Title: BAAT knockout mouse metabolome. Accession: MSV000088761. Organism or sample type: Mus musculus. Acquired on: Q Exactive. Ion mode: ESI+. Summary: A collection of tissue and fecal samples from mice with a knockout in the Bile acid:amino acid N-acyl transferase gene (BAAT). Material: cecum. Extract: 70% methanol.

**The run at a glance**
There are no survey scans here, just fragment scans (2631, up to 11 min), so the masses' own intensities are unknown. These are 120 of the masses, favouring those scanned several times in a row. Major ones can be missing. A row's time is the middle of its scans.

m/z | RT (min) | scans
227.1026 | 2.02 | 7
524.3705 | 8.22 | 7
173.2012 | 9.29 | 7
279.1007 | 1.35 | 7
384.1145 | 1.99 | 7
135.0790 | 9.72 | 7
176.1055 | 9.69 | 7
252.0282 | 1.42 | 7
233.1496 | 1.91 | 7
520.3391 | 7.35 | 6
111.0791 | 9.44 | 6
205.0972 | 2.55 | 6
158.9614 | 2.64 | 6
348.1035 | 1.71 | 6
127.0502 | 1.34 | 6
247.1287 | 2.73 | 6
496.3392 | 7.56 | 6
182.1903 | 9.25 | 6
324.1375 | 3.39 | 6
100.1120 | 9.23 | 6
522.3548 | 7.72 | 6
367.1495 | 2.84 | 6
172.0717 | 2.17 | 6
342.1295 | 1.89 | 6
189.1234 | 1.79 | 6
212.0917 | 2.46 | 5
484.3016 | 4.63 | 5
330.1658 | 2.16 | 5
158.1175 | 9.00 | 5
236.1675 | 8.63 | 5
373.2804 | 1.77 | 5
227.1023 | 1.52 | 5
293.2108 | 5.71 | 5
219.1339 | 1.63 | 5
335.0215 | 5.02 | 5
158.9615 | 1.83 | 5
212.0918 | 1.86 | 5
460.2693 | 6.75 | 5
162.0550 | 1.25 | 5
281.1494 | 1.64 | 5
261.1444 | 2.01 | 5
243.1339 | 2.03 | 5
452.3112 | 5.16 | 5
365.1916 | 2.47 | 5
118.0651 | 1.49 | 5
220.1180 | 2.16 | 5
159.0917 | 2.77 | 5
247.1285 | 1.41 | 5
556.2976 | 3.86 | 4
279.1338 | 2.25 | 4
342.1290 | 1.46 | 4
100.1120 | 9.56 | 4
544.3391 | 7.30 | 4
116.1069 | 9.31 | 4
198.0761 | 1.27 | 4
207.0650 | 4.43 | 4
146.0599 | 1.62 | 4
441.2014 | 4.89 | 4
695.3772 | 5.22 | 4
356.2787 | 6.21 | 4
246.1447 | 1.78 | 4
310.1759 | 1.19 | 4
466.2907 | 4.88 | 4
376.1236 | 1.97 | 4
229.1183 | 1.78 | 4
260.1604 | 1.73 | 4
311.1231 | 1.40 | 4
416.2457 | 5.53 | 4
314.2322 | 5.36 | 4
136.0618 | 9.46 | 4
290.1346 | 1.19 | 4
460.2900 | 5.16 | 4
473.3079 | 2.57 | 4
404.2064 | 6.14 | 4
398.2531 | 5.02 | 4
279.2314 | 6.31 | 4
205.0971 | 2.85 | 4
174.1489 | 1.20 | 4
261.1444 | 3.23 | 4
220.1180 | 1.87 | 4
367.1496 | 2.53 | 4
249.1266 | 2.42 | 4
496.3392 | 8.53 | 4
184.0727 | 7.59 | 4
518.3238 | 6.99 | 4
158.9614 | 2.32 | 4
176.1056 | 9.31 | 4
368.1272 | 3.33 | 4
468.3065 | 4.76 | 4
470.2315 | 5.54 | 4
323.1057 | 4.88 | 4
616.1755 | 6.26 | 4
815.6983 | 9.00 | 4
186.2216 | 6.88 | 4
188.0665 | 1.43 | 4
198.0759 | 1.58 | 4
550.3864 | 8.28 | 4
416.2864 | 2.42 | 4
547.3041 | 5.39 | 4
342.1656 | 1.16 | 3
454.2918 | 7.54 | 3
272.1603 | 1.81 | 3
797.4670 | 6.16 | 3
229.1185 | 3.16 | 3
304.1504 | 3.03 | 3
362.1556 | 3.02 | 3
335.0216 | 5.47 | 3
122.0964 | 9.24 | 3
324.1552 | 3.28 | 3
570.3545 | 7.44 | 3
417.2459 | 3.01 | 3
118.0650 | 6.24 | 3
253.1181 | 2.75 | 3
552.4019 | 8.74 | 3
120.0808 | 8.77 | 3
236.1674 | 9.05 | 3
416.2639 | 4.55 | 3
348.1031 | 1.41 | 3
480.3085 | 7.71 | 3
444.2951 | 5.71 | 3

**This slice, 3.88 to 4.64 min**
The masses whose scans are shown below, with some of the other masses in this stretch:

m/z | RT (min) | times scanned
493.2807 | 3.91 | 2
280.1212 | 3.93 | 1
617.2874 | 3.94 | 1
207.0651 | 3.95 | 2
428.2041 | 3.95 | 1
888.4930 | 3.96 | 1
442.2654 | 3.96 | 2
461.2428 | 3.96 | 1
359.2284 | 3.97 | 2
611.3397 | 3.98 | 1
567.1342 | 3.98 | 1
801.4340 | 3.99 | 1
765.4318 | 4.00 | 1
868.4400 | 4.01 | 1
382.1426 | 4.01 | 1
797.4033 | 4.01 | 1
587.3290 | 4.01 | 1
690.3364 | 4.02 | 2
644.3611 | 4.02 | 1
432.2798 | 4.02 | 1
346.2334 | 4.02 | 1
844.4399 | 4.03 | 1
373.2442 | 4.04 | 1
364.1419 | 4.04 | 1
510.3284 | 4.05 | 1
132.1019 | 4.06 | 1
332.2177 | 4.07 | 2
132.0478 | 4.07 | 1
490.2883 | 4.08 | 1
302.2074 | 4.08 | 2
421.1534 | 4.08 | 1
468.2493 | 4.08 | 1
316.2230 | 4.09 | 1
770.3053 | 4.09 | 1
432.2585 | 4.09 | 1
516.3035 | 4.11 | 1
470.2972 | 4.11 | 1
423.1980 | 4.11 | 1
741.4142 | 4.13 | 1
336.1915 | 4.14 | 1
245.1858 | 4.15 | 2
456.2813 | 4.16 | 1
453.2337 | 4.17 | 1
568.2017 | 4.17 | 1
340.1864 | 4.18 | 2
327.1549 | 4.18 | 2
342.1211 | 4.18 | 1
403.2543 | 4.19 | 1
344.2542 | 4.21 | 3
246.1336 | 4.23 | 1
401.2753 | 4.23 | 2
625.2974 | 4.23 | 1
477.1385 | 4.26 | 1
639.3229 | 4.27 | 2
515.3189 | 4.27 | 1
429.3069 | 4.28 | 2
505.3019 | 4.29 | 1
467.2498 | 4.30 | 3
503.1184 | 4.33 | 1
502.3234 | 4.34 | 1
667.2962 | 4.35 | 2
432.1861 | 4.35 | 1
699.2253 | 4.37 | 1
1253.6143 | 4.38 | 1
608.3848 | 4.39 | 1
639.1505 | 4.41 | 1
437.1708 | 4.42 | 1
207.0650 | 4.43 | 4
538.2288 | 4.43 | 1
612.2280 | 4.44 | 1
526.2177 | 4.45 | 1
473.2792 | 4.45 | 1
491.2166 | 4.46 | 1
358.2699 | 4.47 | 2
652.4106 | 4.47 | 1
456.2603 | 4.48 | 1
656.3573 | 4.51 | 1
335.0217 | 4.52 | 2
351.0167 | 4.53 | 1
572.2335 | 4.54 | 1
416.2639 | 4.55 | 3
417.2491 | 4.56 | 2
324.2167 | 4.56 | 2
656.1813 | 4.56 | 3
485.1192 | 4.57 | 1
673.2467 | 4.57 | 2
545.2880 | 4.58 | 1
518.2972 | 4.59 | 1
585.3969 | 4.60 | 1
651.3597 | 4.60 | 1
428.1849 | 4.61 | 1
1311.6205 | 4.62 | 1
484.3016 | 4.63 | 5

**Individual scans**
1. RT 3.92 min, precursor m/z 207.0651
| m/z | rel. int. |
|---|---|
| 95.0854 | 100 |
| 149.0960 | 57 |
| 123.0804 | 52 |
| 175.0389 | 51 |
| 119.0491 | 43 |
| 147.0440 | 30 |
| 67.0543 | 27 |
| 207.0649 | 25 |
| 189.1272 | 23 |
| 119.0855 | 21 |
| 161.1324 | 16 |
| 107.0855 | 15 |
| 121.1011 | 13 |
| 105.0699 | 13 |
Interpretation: Ion formula C11H11O4+; adduct and structure open. Estimated probability 0.97.
Peaks:
  67.0543 C5H7+ (C6H4O4 lost)
  105.0699 C8H9+ (C3H2O4 lost)
  107.0855 C8H11+ (C3O4 lost)
  119.0491 C8H7O+ (C3H4O3 lost)
  119.0855 C9H11+ (C2O4 lost)
  123.0804 C8H11O+ (C3O3 lost)
  147.0440 C9H7O2+ (C2H4O2 lost)
  175.0389 C10H7O3+ (CH4O lost)
  207.0649 C11H11O4+ precursor

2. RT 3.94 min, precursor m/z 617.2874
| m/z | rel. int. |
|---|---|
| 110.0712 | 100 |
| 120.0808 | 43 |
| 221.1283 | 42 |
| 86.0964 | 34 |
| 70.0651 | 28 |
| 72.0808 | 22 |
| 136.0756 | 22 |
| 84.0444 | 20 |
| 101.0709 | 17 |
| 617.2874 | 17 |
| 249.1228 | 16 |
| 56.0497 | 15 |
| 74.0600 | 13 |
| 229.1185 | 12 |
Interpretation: Tentative formulas, best first: C23H45N4O15+ 0.70. Assuming C23H45N4O15+: assigned product ions: 249.1228 C13H17N2O3+, 229.1185 C10H17N2O4+, 221.1283 C12H17N2O2+, 136.0756 C8H10NO+, 120.0808 C8H10N+, 110.0712 C5H8N3+, 101.0709 C4H9N2O+, 86.0964 C5H12N+, 84.0444 C4H6NO+, 74.0600 C3H8NO+, 72.0808 C4H10N+, 70.0651 C4H8N+, 56.0497 C3H6N+.

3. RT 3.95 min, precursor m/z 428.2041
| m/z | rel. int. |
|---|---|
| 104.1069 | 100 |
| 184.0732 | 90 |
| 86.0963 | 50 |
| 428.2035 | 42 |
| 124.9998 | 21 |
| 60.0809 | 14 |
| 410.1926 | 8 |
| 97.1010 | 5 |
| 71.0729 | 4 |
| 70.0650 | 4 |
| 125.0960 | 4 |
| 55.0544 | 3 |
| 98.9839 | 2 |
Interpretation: Probably LPC 9:1;O2, C17H34NO9P, as [M+H]+. Estimated probability 0.78.
Peaks:
  60.0809 C3H10N+
  86.0963 C5H12N+
  97.1010 C7H13+
  104.1069 C5H14NO+
  124.9998 C2H6O4P+
  184.0732 C5H15NO4P+
  410.1926 C17H33NO8P+ (H2O lost)
  428.2035 C17H35NO9P+ precursor

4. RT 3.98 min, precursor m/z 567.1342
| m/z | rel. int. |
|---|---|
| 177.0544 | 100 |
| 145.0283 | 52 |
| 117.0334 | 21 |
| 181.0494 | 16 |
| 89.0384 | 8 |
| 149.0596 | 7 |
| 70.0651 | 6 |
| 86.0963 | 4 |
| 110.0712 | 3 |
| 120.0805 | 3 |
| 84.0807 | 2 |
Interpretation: Best ion formula, uncertain: C25H27O15+. Estimated probability 0.66.
Peaks:
  89.0384 C7H5+
  117.0334 C8H5O+
  145.0283 C9H5O2+
  149.0596 C9H9O2+
  177.0544 C10H9O3+
  181.0494 C9H9O4+
Candidates for C25H26O15 [M+H]+, with the chance of each:
  COc1cc(C=CC(=O)OC(C(=O)O)C(O)C(O)C(OC(=O)c2cc(OC)c(O)c(OC)c2)C(=O)O)ccc1O (in silico), p=13%
  not listed, p=87%

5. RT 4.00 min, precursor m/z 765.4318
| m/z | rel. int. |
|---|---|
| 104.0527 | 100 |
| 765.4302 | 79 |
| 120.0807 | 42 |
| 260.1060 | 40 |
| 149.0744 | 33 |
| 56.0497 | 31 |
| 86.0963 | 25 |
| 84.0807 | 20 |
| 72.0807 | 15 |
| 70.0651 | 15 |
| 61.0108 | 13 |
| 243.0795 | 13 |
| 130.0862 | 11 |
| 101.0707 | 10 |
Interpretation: Fragments with one fitting formula: 130.0862 C6H12NO2+, 120.0807 C8H10N+, 101.0707 C4H9N2O+, 86.0963 C5H12N+, 84.0807 C5H10N+, 72.0807 C4H10N+, 70.0651 C4H8N+, 56.0497 C3H6N+.

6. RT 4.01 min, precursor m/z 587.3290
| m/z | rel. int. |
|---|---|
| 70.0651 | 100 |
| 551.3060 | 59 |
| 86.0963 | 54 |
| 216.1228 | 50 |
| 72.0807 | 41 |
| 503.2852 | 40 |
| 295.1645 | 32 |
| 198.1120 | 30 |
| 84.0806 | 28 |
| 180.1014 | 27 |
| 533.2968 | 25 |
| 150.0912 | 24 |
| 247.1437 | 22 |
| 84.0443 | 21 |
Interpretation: Losses from the precursor: 3 H2O to 533.2968. Fragments with one fitting formula: 150.0912 C9H12NO+, 86.0963 C5H12N+, 84.0806 C5H10N+, 84.0443 C4H6NO+, 72.0807 C4H10N+, 70.0651 C4H8N+. Tentative formulas, best first: C27H47N4O10+ 0.41.

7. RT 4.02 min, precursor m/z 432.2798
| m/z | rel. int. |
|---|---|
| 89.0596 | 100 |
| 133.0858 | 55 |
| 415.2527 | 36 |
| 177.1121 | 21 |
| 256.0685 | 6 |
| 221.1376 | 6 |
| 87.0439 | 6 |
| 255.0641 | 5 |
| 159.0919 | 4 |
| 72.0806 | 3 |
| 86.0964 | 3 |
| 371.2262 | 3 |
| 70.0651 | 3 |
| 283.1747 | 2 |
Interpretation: [M+NH4]+ of C18H38O10, probably Nonaethylene glycol, OCCOCCOCCOCCOCCOCCOCCOCCOCCO. Estimated probability 0.87.
Peaks:
  87.0439 C4H7O2+
  89.0596 C4H9O2+
  133.0858 C6H13O3+
  177.1121 C8H17O4+
  221.1376 C10H21O5+
  415.2527 C18H39O10+ (NH3 lost)
Candidates for C18H38O10 [M+NH4]+, with the chance of each:
  Nonaethylene glycol, OCCOCCOCCOCCOCCOCCOCCOCCOCCO, p=87%
  not listed, p=13%

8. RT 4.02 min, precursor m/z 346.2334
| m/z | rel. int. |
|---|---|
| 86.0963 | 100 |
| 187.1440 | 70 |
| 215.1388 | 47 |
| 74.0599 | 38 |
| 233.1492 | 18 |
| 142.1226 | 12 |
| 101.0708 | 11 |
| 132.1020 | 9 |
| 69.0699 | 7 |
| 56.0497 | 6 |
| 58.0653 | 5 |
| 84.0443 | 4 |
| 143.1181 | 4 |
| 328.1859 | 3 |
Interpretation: C16H32N3O5+; most likely C16H31N3O5 as [M+H]+. No structure assigned. Estimated probability 1.00.
Peaks:
  56.0497 C3H6N+
  58.0653 C3H8N+
  69.0699 C5H9+
  74.0599 C3H8NO+
  84.0443 C4H6NO+
  86.0963 C5H12N+
  101.0708 C4H9N2O+
  132.1020 C6H14NO2+
  142.1226 C8H16NO+
  187.1440 C9H19N2O2+ (C7H13NO3 lost)
  215.1388 C10H19N2O3+ (C6H13NO2 lost)
  233.1492 C10H21N2O4+ (C6H11NO lost)
Candidates for C16H31N3O5 [M+H]+, with the chance of each:
  Thr-Ile-Ile, CCC(C)C(NC(=O)C(NC(=O)C(N)C(C)O)C(C)CC)C(=O)O, p=13%
  Thr-Ile-Leu, CCC(C)C(NC(=O)C(N)C(C)O)C(=O)NC(CC(C)C)C(=O)O, p=7%
  Thr-Leu-Ile, CCC(C)C(NC(=O)C(CC(C)C)NC(=O)C(N)C(C)O)C(=O)O, p=5%
  not listed, p=75%

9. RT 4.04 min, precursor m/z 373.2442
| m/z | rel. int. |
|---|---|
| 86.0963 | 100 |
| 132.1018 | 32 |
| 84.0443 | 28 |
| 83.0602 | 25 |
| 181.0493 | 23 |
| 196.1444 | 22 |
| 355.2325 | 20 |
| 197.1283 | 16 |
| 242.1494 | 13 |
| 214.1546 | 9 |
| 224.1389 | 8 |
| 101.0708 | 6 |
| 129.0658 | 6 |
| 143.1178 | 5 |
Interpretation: C17H33N4O5+; most likely C17H32N4O5 as [M+H]+. No structure assigned. Estimated probability 0.99.
Peaks:
  83.0602 C4H7N2+
  84.0443 C4H6NO+
  86.0963 C5H12N+
  101.0708 C4H9N2O+
  129.0658 C5H9N2O2+
  132.1018 C6H14NO2+
  143.1178 C7H15N2O+
  181.0493 C9H9O4+
  196.1444 C10H18N3O+ (C7H15NO4 lost)
  197.1283 C10H17N2O2+ (C7H16N2O3 lost)
  214.1546 C10H20N3O2+ (C7H13NO3 lost)
  224.1389 C11H18N3O2+ (C6H15NO3 lost)
  242.1494 C11H20N3O3+ (C6H13NO2 lost)
  355.2325 C17H31N4O4+ (H2O lost)
Candidates for C17H32N4O5 [M+H]+, with the chance of each:
  Gln-Ile-Leu, CCC(C)C(NC(=O)C(N)CCC(N)=O)C(=O)NC(CC(C)C)C(=O)O, p=8%
  Gln-Leu-Ile, CCC(C)C(NC(=O)C(CC(C)C)NC(=O)C(N)CCC(N)=O)C(=O)O, p=5%
  Gln-Leu-Leu, CC(C)CC(NC(=O)C(CC(C)C)NC(=O)C(N)CCC(N)=O)C(=O)O, p=5%
  not listed, p=82%

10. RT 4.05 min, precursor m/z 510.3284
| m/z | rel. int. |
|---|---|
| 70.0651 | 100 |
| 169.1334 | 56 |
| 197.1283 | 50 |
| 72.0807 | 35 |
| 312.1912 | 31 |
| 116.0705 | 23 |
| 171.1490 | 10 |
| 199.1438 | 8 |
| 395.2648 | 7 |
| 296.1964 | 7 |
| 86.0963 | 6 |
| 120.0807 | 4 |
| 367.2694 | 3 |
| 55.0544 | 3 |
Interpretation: [M+H]+ of C25H43N5O6; probably CC(C)C(N)C(=O)NC(C(=O)N1CCCC1C(=O)NC(C(=O)N1CCCC1C(=O)O)C(C)C)C(C)C or a near isomer. Estimated probability 0.73. Likely class: Polypeptides.
Peaks:
  70.0651 C4H8N+
  72.0807 C4H10N+
  86.0963 C5H12N+
  116.0705 C5H10NO2+
  169.1334 C9H17N2O+
  171.1490 C9H19N2O+
  197.1283 C10H17N2O2+
  199.1438 C10H19N2O2+
  296.1964 C15H26N3O3+
  312.1912 C15H26N3O4+ (C10H18N2O2 lost)
  395.2648 C20H35N4O4+ (C5H9NO2 lost)

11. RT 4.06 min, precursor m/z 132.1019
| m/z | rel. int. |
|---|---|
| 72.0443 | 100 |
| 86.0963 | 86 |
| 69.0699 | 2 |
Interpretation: Tentatively Leucine, CC(C)CC(N)C(=O)O or a related isomer (C6H13NO2, [M+H]+). Estimated probability 0.68.
Peaks:
  72.0443 C3H6NO+ (C3H8O lost)
  86.0963 C5H12N+ (CH2O2 lost)

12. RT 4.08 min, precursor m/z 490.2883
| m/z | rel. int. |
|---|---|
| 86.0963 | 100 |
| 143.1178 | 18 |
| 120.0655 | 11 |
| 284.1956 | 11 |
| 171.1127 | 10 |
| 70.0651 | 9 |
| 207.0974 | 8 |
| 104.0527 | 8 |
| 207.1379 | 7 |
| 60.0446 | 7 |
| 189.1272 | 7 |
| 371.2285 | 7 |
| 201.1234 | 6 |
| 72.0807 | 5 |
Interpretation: Best ion formula, uncertain: C21H40N5O8+. The call may need more than this one scan. Estimated probability 0.53.
Peaks:
  60.0446 C2H6NO+
  70.0651 C4H8N+
  72.0807 C4H10N+
  86.0963 C5H12N+
  120.0655 C4H10NO3+
  143.1178 C7H15N2O+
  171.1127 C8H15N2O2+
  189.1272 C13H17O+
  201.1234 C9H17N2O3+
  207.0974 C7H15N2O5+
  207.1379 C13H19O2+
  371.2285 C17H31N4O5+ (C4H9NO3 lost)

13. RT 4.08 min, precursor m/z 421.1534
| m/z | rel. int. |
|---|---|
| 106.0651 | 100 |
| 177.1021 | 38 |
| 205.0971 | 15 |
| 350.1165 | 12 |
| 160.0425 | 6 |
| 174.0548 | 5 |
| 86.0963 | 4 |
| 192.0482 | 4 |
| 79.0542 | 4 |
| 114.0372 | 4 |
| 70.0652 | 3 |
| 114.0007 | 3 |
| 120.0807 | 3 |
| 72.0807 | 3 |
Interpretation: Tentatively CC(N)C(=O)NC(C(=O)NC1C(=O)N2C1SC(C)(C)C2C(=O)O)c1ccccc1 or a related isomer (C19H24N4O5S, [M+H]+). Estimated probability 0.56. Likely class: Peptidomimetics.
Peaks:
  86.0963 C5H12N+
  106.0651 C7H8N+
  160.0425 C6H10NO2S+
  174.0548 C10H8NO2+
  177.1021 C10H13N2O+
  192.0482 C10H10NOS+
  205.0971 C11H13N2O2+
  350.1165 C16H20N3O4S+ (C3H5NO lost)

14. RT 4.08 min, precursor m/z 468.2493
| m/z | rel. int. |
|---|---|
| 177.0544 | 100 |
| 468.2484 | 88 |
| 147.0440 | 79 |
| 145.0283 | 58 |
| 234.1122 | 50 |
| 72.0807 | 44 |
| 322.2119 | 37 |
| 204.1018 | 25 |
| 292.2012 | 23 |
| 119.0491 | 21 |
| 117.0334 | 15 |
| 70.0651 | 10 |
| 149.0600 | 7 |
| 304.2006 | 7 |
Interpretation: C26H34N3O5+; most likely C26H33N3O5 as [M+H]+. No structure assigned. Estimated probability 0.99. Likely class: Cinnamic acids and derivatives.
Peaks:
  70.0651 C4H8N+
  72.0807 C4H10N+
  117.0334 C8H5O+
  119.0491 C8H7O+
  145.0283 C9H5O2+
  147.0440 C9H7O2+
  149.0600 C9H9O2+
  177.0544 C10H9O3+
  204.1018 C12H14NO2+
  234.1122 C13H16NO3+
  292.2012 C16H26N3O2+ (C10H8O3 lost)
  322.2119 C17H28N3O3+ (C9H6O2 lost)
  468.2484 C26H34N3O5+ precursor
Candidates for C26H33N3O5 [M+H]+, with the chance of each:
  COc1cc(C=CC(=O)N(CCCCN)CCCNC(=O)C=Cc2ccc(O)cc2)ccc1O, p=18%
  COc1cc(C=CC(=O)NCCCN(CCCCN)C(=O)C=Cc2ccc(O)cc2)ccc1O, p=10%
  COc1cc(C=CC(=O)NCCCCNCCCNC(=O)C=Cc2ccc(O)cc2)ccc1O, p=4%
  COc1cc(C=CC(=O)NCCCNCCCCNC(=O)C=Cc2ccc(O)cc2)ccc1O, p=4%
  not listed, p=64%

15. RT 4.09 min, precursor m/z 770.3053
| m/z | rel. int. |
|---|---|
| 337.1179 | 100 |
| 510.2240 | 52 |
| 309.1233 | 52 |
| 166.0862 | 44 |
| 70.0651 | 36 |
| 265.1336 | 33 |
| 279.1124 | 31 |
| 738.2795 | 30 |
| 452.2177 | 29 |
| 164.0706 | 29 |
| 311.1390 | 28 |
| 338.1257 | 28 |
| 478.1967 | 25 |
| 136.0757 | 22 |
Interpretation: Best ion formula, uncertain: C37H48N5O11S+. Estimated probability 0.59.
Peaks:
  70.0651 C4H8N+
  136.0757 C8H10NO+
  164.0706 C9H10NO2+
  166.0862 C9H12NO2+
  738.2795 C36H44N5O10S+ (CH4O lost)

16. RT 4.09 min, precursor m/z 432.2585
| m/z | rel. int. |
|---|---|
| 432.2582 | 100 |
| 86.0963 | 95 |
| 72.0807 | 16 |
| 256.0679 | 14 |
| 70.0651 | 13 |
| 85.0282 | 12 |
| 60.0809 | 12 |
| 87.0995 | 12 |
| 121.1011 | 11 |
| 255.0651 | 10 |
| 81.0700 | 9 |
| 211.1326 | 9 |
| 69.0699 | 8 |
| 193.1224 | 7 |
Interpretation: Best ion formula, uncertain: C21H38NO8+. This scan alone may not settle the call. Estimated probability 0.86.
Peaks:
  60.0809 C3H10N+
  69.0699 C5H9+
  70.0651 C4H8N+
  72.0807 C4H10N+
  81.0700 C6H9+
  85.0282 C4H5O2+
  86.0963 C5H12N+
  121.1011 C9H13+
  193.1224 C12H17O2+
  211.1326 C12H19O3+
  432.2582 C21H38NO8+ precursor

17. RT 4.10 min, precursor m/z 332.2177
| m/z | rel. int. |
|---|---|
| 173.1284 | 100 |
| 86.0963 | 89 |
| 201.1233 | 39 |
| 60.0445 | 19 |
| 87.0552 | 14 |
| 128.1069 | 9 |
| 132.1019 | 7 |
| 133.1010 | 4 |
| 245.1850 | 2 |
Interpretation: C15H30N3O5+; most likely C15H29N3O5 as [M+H]+. No structure assigned. Estimated probability 0.99. Likely class: Carboxylic acids and derivatives.
Peaks:
  60.0445 C2H6NO+
  86.0963 C5H12N+
  87.0552 C3H7N2O+
  128.1069 C7H14NO+
  132.1019 C6H14NO2+
  173.1284 C8H17N2O2+ (C7H13NO3 lost)
  201.1233 C9H17N2O3+ (C6H13NO2 lost)
Candidates for C15H29N3O5 [M+H]+, with the chance of each:
  Ser-Ile-Ile, CCC(C)C(NC(=O)C(NC(=O)C(N)CO)C(C)CC)C(=O)O, p=16%
  Ser-Ile-Leu, CCC(C)C(NC(=O)C(N)CO)C(=O)NC(CC(C)C)C(=O)O, p=10%
  Ser-Leu-Leu, CC(C)CC(NC(=O)C(CC(C)C)NC(=O)C(N)CO)C(=O)O, p=4%
  Ser-Leu-Ile, CCC(C)C(NC(=O)C(CC(C)C)NC(=O)C(N)CO)C(=O)O, p=4%
  not listed, p=66%

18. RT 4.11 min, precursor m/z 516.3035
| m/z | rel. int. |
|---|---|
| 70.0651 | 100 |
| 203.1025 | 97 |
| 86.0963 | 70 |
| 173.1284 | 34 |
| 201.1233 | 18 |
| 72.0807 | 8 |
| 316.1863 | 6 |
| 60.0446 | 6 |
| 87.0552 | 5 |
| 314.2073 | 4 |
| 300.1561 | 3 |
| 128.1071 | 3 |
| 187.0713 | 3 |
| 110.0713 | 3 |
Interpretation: C23H42N5O8+; most likely C23H41N5O8 as [M+H]+. No structure assigned. Estimated probability 0.77.
Peaks:
  60.0446 C2H6NO+
  70.0651 C4H8N+
  72.0807 C4H10N+
  86.0963 C5H12N+
  87.0552 C3H7N2O+
  173.1284 C8H17N2O2+
  201.1233 C9H17N2O3+
  203.1025 C8H15N2O4+
  316.1863 C14H26N3O5+

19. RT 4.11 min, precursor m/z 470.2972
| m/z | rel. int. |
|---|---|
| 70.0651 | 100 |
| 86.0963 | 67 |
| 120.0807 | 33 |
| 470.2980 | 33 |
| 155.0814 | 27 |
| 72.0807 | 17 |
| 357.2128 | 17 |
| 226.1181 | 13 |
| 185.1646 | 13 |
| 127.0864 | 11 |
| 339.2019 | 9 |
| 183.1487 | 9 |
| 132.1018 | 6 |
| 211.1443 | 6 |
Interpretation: C22H40N5O6+; most likely C22H39N5O6 as [M+H]+. No structure assigned. Estimated probability 0.85.
Peaks:
  70.0651 C4H8N+
  72.0807 C4H10N+
  86.0963 C5H12N+
  120.0807 C8H10N+
  127.0864 C6H11N2O+
  132.1018 C6H14NO2+
  155.0814 C7H11N2O2+
  183.1487 C10H19N2O+
  185.1646 C10H21N2O+
  211.1443 C11H19N2O2+
  226.1181 C10H16N3O3+
  339.2019 C16H27N4O4+ (C6H13NO2 lost)
  357.2128 C16H29N4O5+ (C6H11NO lost)
  470.2980 C22H40N5O6+ precursor

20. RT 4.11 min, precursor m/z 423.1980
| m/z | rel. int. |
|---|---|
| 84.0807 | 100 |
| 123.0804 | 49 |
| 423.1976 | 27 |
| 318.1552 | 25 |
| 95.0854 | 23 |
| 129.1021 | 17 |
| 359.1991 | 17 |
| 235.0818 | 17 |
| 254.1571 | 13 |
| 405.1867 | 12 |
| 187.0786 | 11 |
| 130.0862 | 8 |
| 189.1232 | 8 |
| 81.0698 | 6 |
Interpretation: C18H35N2O5S2+; most likely C18H34N2O5S2 as [M+H]+. No structure assigned. Estimated probability 0.81. Likely class: Carboxylic acids and derivatives.
Peaks:
  81.0698 C6H9+
  84.0807 C5H10N+
  95.0854 C7H11+
  123.0804 C8H11O+
  129.1021 C6H13N2O+
  130.0862 C6H12NO2+
  187.0786 C9H15O2S+
  189.1232 C8H17N2O3+
  235.0818 C10H19O2S2+ (C8H16N2O3 lost)
  254.1571 C14H24NOS+ (C4H11NO4S lost)
  318.1552 C15H28NO2S2+ (C3H7NO3 lost)
  359.1991 C17H31N2O4S+ (CH4OS lost)
  405.1867 C18H33N2O4S2+ (H2O lost)
  423.1976 C18H35N2O5S2+ precursor

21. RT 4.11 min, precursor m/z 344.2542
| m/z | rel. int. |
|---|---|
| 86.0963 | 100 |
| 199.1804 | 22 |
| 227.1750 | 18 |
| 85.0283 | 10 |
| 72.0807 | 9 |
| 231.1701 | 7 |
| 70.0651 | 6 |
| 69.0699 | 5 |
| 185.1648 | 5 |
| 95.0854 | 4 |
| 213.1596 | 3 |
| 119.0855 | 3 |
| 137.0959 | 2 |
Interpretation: C17H34N3O4+; most likely C17H33N3O4 as [M+H]+. No structure assigned. Estimated probability 0.98.
Peaks:
  69.0699 C5H9+
  70.0651 C4H8N+
  72.0807 C4H10N+
  85.0283 C4H5O2+
  86.0963 C5H12N+
  185.1648 C10H21N2O+ (C7H13NO3 lost)
  199.1804 C11H23N2O+ (C6H11NO3 lost)
  227.1750 C12H23N2O2+ (C5H11NO2 lost)
  231.1701 C11H23N2O3+ (C6H11NO lost)
Candidates for C17H33N3O4 [M+H]+, with the chance of each:
  Ile-Ile-Val, CCC(C)C(N)C(=O)NC(C(=O)NC(C(=O)O)C(C)C)C(C)CC, p=18%
  Leu-Ile-Val, CCC(C)C(NC(=O)C(N)CC(C)C)C(=O)NC(C(=O)O)C(C)C, p=7%
  Ile-Leu-Val, CCC(C)C(N)C(=O)NC(CC(C)C)C(=O)NC(C(=O)O)C(C)C, p=7%
  Leu-Leu-Val, CC(C)CC(N)C(=O)NC(CC(C)C)C(=O)NC(C(=O)O)C(C)C, p=5%
  not listed, p=63%

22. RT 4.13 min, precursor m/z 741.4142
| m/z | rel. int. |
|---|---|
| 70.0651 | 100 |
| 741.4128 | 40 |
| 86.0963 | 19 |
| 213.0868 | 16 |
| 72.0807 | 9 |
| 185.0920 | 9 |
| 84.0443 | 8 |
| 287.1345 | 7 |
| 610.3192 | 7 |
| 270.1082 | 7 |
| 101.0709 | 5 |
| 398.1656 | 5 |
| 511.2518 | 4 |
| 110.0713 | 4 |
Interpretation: Best ion formula, uncertain: C33H57N8O11+. This scan alone may not settle the call. Estimated probability 0.65.
Peaks:
  70.0651 C4H8N+
  72.0807 C4H10N+
  84.0443 C4H6NO+
  86.0963 C5H12N+
  101.0709 C4H9N2O+
  185.0920 C8H13N2O3+
  213.0868 C9H13N2O4+
  270.1082 C11H16N3O5+
  610.3192 C27H44N7O9+ (C6H13NO2 lost)
  741.4128 C33H57N8O11+ precursor

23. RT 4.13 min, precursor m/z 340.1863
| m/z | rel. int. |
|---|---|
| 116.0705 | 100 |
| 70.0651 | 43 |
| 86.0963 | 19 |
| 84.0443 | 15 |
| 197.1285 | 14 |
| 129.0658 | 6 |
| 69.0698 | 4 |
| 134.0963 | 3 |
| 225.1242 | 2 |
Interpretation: Tentatively CCC(C)C(NC(=O)C1CCC(=O)N1)C(=O)N1CCCC1C(=O)O or a related isomer (C16H25N3O5, [M+H]+). Estimated probability 0.60.
Peaks:
  70.0651 C4H8N+
  84.0443 C4H6NO+
  86.0963 C5H12N+
  116.0705 C5H10NO2+
  129.0658 C5H9N2O2+
  197.1285 C10H17N2O2+ (C6H9NO3 lost)

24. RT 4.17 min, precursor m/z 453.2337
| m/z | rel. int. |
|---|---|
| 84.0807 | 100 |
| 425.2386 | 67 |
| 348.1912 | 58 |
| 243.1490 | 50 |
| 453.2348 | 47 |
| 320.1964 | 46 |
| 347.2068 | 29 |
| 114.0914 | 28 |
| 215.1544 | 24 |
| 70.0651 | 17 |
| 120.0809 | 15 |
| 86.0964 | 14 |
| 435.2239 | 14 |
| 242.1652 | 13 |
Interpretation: Losses from the precursor: H2O to 435.2239, CO to 425.2386. Tentative formulas, best first: C21H33N4O7+ 0.74. Top candidate: [M+H]+ of C21H32N4O7. Assuming C21H33N4O7+: fragment formulas: 435.2239 C21H31N4O6+, 425.2386 C20H33N4O6+, 348.1912 C18H26N3O4+, 320.1964 C17H26N3O3+, 243.1490 C15H19N2O+, 242.1652 C15H20N3+, 215.1544 C14H19N2+, 120.0809 C8H10N+, 114.0914 C6H12NO+, 86.0964 C5H12N+, 84.0807 C5H10N+, 70.0651 C4H8N+.

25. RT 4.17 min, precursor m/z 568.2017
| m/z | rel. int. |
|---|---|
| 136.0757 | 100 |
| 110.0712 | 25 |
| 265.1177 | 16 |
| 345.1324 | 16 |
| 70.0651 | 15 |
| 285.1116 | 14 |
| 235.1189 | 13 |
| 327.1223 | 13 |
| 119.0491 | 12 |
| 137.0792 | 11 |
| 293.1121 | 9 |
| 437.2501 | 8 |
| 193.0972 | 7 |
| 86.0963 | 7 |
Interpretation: Ion formula C26H34NO13+; adduct and structure open. This scan alone may not settle the call. Estimated probability 0.92.
Peaks:
  119.0491 C8H7O+
  285.1116 C17H17O4+
  327.1223 C19H19O5+
  345.1324 C19H21O6+

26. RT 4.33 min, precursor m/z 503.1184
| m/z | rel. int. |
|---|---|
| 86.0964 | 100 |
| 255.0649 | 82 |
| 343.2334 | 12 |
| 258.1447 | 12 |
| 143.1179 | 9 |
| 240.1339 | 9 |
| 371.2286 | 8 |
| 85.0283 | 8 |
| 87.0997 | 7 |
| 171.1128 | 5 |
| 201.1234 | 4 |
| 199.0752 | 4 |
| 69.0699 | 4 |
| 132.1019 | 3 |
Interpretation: Fragments with one fitting formula: 171.1128 C8H15N2O2+, 143.1179 C7H15N2O+, 86.0964 C5H12N+, 85.0283 C4H5O2+.

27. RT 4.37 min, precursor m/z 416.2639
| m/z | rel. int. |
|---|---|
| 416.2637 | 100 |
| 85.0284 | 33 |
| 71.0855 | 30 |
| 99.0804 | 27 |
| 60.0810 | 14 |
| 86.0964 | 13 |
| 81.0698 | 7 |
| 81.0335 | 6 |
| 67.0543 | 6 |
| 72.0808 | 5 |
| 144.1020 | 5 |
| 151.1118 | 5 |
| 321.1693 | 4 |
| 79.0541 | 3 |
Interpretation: Ion formula C21H38NO7+; adduct and structure open. Estimated probability 0.94. Likely class: Fatty Acyls.
Peaks:
  60.0810 C3H10N+
  67.0543 C5H7+
  71.0855 C5H11+
  72.0808 C4H10N+
  79.0541 C6H7+
  81.0335 C5H5O+
  81.0698 C6H9+
  85.0284 C4H5O2+
  86.0964 C5H12N+
  99.0804 C6H11O+
  144.1020 C7H14NO2+
  151.1118 C10H15O+
  321.1693 C18H25O5+
  416.2637 C21H38NO7+ precursor

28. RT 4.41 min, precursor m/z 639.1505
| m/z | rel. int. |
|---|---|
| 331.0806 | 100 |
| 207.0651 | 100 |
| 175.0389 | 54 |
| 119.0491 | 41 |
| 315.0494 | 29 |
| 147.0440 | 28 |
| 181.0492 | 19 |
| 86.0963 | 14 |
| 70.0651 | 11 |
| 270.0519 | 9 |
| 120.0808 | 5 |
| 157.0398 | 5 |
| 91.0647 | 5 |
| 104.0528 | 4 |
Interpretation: Tentative formulas, best first: C23H31N2O19+ 0.54. Top candidate: [M+H]+ of C23H30N2O19. Assuming C23H31N2O19+: fragments: 331.0806 C17H15O7+, 315.0494 C16H11O7+, 207.0651 C11H11O4+, 181.0492 C9H9O4+, 175.0389 C10H7O3+, 157.0398 C9H5N2O+, 147.0440 C9H7O2+, 120.0808 C8H10N+, 119.0491 C8H7O+, 86.0963 C5H12N+, 70.0651 C4H8N+.

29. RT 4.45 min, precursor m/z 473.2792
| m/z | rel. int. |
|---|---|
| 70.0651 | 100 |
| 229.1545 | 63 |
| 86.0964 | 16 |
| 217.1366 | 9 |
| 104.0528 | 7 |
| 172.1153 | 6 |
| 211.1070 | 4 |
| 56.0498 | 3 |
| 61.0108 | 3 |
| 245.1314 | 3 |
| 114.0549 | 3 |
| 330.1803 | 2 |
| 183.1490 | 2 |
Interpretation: Best ion formula, uncertain: C21H38N5O7+. The selected precursor is its M+1 isotope peak. Estimated probability 0.68.

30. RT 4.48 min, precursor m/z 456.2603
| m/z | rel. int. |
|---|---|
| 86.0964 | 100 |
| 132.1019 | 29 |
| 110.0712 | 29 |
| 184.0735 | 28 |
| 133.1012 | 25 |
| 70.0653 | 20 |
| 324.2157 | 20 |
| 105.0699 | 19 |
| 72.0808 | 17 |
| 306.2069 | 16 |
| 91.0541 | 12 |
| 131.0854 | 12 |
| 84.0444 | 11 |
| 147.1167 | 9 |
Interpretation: C23H38NO8+; most likely C23H37NO8 as [M+H]+. No structure assigned. Estimated probability 0.75. Likely class: Carboxylic acids and derivatives.
Peaks:
  70.0653 C4H8N+
  72.0808 C4H10N+
  84.0444 C4H6NO+
  86.0964 C5H12N+
  91.0541 C7H7+
  105.0699 C8H9+
  131.0854 C10H11+
  132.1019 C6H14NO2+
  133.1012 C10H13+
  147.1167 C11H15+
  306.2069 C18H28NO3+ (C5H10O5 lost)
  324.2157 C18H30NO4+ (C5H8O4 lost)
Candidates for C23H37NO8 [M+H]+, with the chance of each:
  CCC=CCC1C(=O)CCC1CC(=O)NC(C(=O)OC1OCC(O)C(O)C1O)C(C)CC (in silico), p=15%
  not listed, p=85%

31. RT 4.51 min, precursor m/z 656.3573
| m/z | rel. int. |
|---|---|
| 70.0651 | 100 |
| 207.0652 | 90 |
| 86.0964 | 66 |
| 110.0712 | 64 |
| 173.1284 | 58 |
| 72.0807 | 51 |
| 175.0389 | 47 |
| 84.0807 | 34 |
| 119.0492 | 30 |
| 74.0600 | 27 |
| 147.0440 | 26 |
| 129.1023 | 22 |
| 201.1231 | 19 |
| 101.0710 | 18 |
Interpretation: Fragments with one fitting formula: 173.1284 C8H17N2O2+, 129.1023 C6H13N2O+, 110.0712 C5H8N3+, 101.0710 C4H9N2O+, 86.0964 C5H12N+, 84.0807 C5H10N+, 74.0600 C3H8NO+, 72.0807 C4H10N+, 70.0651 C4H8N+.

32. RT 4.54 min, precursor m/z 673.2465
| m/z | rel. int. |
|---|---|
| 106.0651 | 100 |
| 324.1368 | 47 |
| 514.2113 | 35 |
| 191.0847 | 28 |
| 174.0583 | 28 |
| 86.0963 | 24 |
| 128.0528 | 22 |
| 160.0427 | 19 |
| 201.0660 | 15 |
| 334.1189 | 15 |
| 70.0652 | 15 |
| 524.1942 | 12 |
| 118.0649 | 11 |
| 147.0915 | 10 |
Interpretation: Tentatively CC1(C)SC(CNC(=O)C(NC(=O)C(NC(=O)C(N)c2ccccc2)C2NC(C(=O)O)C(C)(C)S2)c2ccccc2)NC1C(=O)O or a related isomer (C31H40N6O7S2, [M+H]+). Estimated probability 0.52. Likely class: Carboxylic acids and derivatives.
Peaks:
  70.0652 C4H8N+
  86.0963 C5H12N+
  106.0651 C7H8N+
  118.0649 C8H8N+
  128.0528 C6H10NS+
  147.0915 C9H11N2+
  160.0427 C6H10NO2S+
  174.0583 C7H12NO2S+
  514.2113 C25H32N5O5S+ (C6H9NO2S lost)
Candidates for C31H40N6O7S2 [M+H]+, with the chance of each:
  CC1(C)SC(CNC(=O)C(NC(=O)C(NC(=O)C(N)c2ccccc2)C2NC(C(=O)O)C(C)(C)S2)c2ccccc2)NC1C(=O)O, p=41%
  not listed, p=59%

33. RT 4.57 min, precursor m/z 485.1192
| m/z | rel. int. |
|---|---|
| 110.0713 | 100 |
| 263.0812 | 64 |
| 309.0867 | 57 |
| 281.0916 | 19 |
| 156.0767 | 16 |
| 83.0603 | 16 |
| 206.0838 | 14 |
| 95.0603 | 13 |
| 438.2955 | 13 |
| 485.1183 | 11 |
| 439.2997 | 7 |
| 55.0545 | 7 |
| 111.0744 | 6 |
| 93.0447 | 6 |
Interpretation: Best ion formula, uncertain: C23H21N2O10+. This scan alone may not settle the call. Estimated probability 0.74.
Peaks:
  55.0545 C4H7+
  83.0603 C4H7N2+
  93.0447 C5H5N2+
  95.0603 C5H7N2+
  206.0838 C14H10N2+•
  263.0812 C16H11N2O2+
  281.0916 C16H13N2O3+
  309.0867 C17H13N2O4+ (C6H8O6 lost)
  485.1183 C23H21N2O10+ precursor

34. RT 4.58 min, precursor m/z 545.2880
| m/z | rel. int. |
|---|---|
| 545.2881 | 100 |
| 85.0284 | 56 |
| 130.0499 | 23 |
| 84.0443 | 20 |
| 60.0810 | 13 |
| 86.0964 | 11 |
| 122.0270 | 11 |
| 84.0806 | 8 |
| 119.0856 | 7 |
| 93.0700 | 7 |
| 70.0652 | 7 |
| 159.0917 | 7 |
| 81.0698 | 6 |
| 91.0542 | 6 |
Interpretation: Fragments with one fitting formula: 159.0917 C10H11N2+, 130.0499 C5H8NO3+, 119.0856 C9H11+, 93.0700 C7H9+, 91.0542 C7H7+, 86.0964 C5H12N+, 85.0284 C4H5O2+, 84.0806 C5H10N+, 84.0443 C4H6NO+, 81.0698 C6H9+, 70.0652 C4H8N+, 60.0810 C3H10N+. Tentative formulas, best first: C26H45N2O8S+ 0.28.

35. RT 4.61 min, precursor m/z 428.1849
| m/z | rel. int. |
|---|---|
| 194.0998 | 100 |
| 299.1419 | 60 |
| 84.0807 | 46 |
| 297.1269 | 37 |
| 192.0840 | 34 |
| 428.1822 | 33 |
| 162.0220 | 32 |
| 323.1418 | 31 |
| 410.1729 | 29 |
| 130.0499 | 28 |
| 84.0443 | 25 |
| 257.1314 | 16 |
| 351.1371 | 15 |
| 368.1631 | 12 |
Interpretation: Best ion formula, uncertain: C19H30N3O6S+. Estimated probability 0.70.
Peaks:
  84.0443 C4H6NO+
  84.0807 C5H10N+
  130.0499 C5H8NO3+
  162.0220 C5H8NO3S+
  192.0840 C11H14NS+
  194.0998 C11H16NS+
  257.1314 C12H21N2O2S+ (C7H9NO4 lost)
  297.1269 C14H21N2O3S+ (C5H9NO3 lost)
  299.1419 C14H23N2O3S+ (C5H7NO3 lost)
  323.1418 C16H23N2O3S+ (C3H7NO3 lost)
  351.1371 C17H23N2O4S+ (C2H7NO2 lost)
  368.1631 C17H26N3O4S+ (C2H4O2 lost)
  410.1729 C19H28N3O5S+ (H2O lost)
  428.1822 C19H30N3O6S+ precursor

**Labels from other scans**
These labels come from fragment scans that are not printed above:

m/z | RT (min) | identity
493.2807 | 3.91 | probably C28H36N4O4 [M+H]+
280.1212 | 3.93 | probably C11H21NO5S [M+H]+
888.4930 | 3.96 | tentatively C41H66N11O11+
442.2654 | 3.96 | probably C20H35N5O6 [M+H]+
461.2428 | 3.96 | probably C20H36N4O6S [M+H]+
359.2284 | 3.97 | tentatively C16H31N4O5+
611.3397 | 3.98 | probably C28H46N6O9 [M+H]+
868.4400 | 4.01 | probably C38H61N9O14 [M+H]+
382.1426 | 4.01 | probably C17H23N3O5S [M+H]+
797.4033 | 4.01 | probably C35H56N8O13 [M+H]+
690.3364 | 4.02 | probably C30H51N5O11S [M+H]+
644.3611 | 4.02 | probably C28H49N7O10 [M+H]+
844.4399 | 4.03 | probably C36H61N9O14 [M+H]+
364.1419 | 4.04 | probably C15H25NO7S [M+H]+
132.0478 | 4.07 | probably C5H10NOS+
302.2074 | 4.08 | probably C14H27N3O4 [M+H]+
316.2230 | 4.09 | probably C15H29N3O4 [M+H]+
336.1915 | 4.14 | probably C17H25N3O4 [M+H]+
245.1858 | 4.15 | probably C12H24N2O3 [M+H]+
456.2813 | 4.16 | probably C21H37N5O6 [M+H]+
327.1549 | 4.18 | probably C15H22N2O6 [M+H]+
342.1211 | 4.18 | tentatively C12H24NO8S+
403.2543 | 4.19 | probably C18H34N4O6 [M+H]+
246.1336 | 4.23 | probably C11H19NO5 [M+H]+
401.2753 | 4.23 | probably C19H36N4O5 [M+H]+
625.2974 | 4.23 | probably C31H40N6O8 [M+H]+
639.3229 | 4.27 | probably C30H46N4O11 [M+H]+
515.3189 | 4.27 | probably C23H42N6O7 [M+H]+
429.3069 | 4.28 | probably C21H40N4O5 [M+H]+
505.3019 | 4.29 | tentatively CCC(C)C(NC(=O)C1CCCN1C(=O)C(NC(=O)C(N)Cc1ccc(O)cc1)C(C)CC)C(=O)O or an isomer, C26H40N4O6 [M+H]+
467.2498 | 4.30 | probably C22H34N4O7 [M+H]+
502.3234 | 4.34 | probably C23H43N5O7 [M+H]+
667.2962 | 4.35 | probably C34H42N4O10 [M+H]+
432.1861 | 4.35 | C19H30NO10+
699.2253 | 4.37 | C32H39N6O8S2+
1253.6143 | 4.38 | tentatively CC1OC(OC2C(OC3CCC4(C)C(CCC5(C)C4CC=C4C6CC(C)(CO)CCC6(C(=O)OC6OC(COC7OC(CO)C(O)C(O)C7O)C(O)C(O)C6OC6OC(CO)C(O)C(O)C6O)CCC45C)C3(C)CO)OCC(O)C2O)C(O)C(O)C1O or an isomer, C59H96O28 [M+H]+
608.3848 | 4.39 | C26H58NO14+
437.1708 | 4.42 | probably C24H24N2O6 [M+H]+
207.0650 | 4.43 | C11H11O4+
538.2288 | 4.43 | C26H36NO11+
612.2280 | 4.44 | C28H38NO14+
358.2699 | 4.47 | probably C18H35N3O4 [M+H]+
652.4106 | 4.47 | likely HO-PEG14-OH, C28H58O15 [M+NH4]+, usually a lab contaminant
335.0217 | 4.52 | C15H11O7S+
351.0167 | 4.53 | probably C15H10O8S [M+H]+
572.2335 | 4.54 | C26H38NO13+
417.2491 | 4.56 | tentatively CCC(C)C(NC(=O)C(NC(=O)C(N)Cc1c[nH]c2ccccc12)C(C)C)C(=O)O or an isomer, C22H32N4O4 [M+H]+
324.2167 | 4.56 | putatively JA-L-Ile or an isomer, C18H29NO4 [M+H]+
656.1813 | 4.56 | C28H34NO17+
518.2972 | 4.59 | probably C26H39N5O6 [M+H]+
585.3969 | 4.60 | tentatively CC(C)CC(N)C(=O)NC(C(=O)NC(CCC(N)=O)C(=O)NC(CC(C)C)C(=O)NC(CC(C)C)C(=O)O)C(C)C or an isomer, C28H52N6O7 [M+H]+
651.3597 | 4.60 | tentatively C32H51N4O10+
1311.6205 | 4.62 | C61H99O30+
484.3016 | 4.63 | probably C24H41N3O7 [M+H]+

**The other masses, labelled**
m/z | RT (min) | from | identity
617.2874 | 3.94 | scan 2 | unlabelled
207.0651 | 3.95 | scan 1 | C11H11O4+
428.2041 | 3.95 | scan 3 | likely LPC 9:1;O2, C17H34NO9P [M+H]+
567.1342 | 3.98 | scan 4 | tentatively C25H27O15+
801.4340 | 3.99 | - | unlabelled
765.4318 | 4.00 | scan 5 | unlabelled
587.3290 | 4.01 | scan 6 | unlabelled
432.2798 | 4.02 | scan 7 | likely Nonaethylene glycol, C18H38O10 [M+NH4]+, usually a lab contaminant
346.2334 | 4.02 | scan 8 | probably C16H31N3O5 [M+H]+
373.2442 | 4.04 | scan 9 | probably C17H32N4O5 [M+H]+
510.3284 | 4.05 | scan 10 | likely CC(C)C(N)C(=O)NC(C(=O)N1CCCC1C(=O)NC(C(=O)N1CCCC1C(=O)O)C(C)C)C(C)C or an isomer, C25H43N5O6 [M+H]+
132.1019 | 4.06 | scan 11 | tentatively Leucine or an isomer, C6H13NO2 [M+H]+
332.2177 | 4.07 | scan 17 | probably C15H29N3O5 [M+H]+
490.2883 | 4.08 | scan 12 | tentatively C21H40N5O8+
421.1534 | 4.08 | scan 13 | tentatively CC(N)C(=O)NC(C(=O)NC1C(=O)N2C1SC(C)(C)C2C(=O)O)c1ccccc1 or an isomer, C19H24N4O5S [M+H]+
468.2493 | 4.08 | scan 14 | probably C26H33N3O5 [M+H]+
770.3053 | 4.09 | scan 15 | tentatively C37H48N5O11S+
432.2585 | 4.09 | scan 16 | tentatively C21H38NO8+
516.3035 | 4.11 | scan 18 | probably C23H41N5O8 [M+H]+
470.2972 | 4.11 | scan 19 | probably C22H39N5O6 [M+H]+
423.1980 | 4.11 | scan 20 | probably C18H34N2O5S2 [M+H]+
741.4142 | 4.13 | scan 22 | tentatively C33H57N8O11+
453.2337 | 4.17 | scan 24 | unlabelled
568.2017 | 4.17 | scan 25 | probably C26H34NO13+
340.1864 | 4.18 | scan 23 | tentatively CCC(C)C(NC(=O)C1CCC(=O)N1)C(=O)N1CCCC1C(=O)O or an isomer, C16H25N3O5 [M+H]+
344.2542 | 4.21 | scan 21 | probably C17H33N3O4 [M+H]+
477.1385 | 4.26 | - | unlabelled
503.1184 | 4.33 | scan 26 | unlabelled
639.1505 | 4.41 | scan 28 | unlabelled
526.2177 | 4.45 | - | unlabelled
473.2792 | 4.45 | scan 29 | perhaps an isotope peak of C21H38N5O7+
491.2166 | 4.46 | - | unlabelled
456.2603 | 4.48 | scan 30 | probably C23H37NO8 [M+H]+
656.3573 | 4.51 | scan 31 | unlabelled
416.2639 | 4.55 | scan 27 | C21H38NO7+
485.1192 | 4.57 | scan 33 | tentatively C23H21N2O10+
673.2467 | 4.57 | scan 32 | tentatively CC1(C)SC(CNC(=O)C(NC(=O)C(NC(=O)C(N)c2ccccc2)C2NC(C(=O)O)C(C)(C)S2)c2ccccc2)NC1C(=O)O or an isomer, C31H40N6O7S2 [M+H]+
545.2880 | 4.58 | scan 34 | unlabelled
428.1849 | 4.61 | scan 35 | tentatively C19H30N3O6S+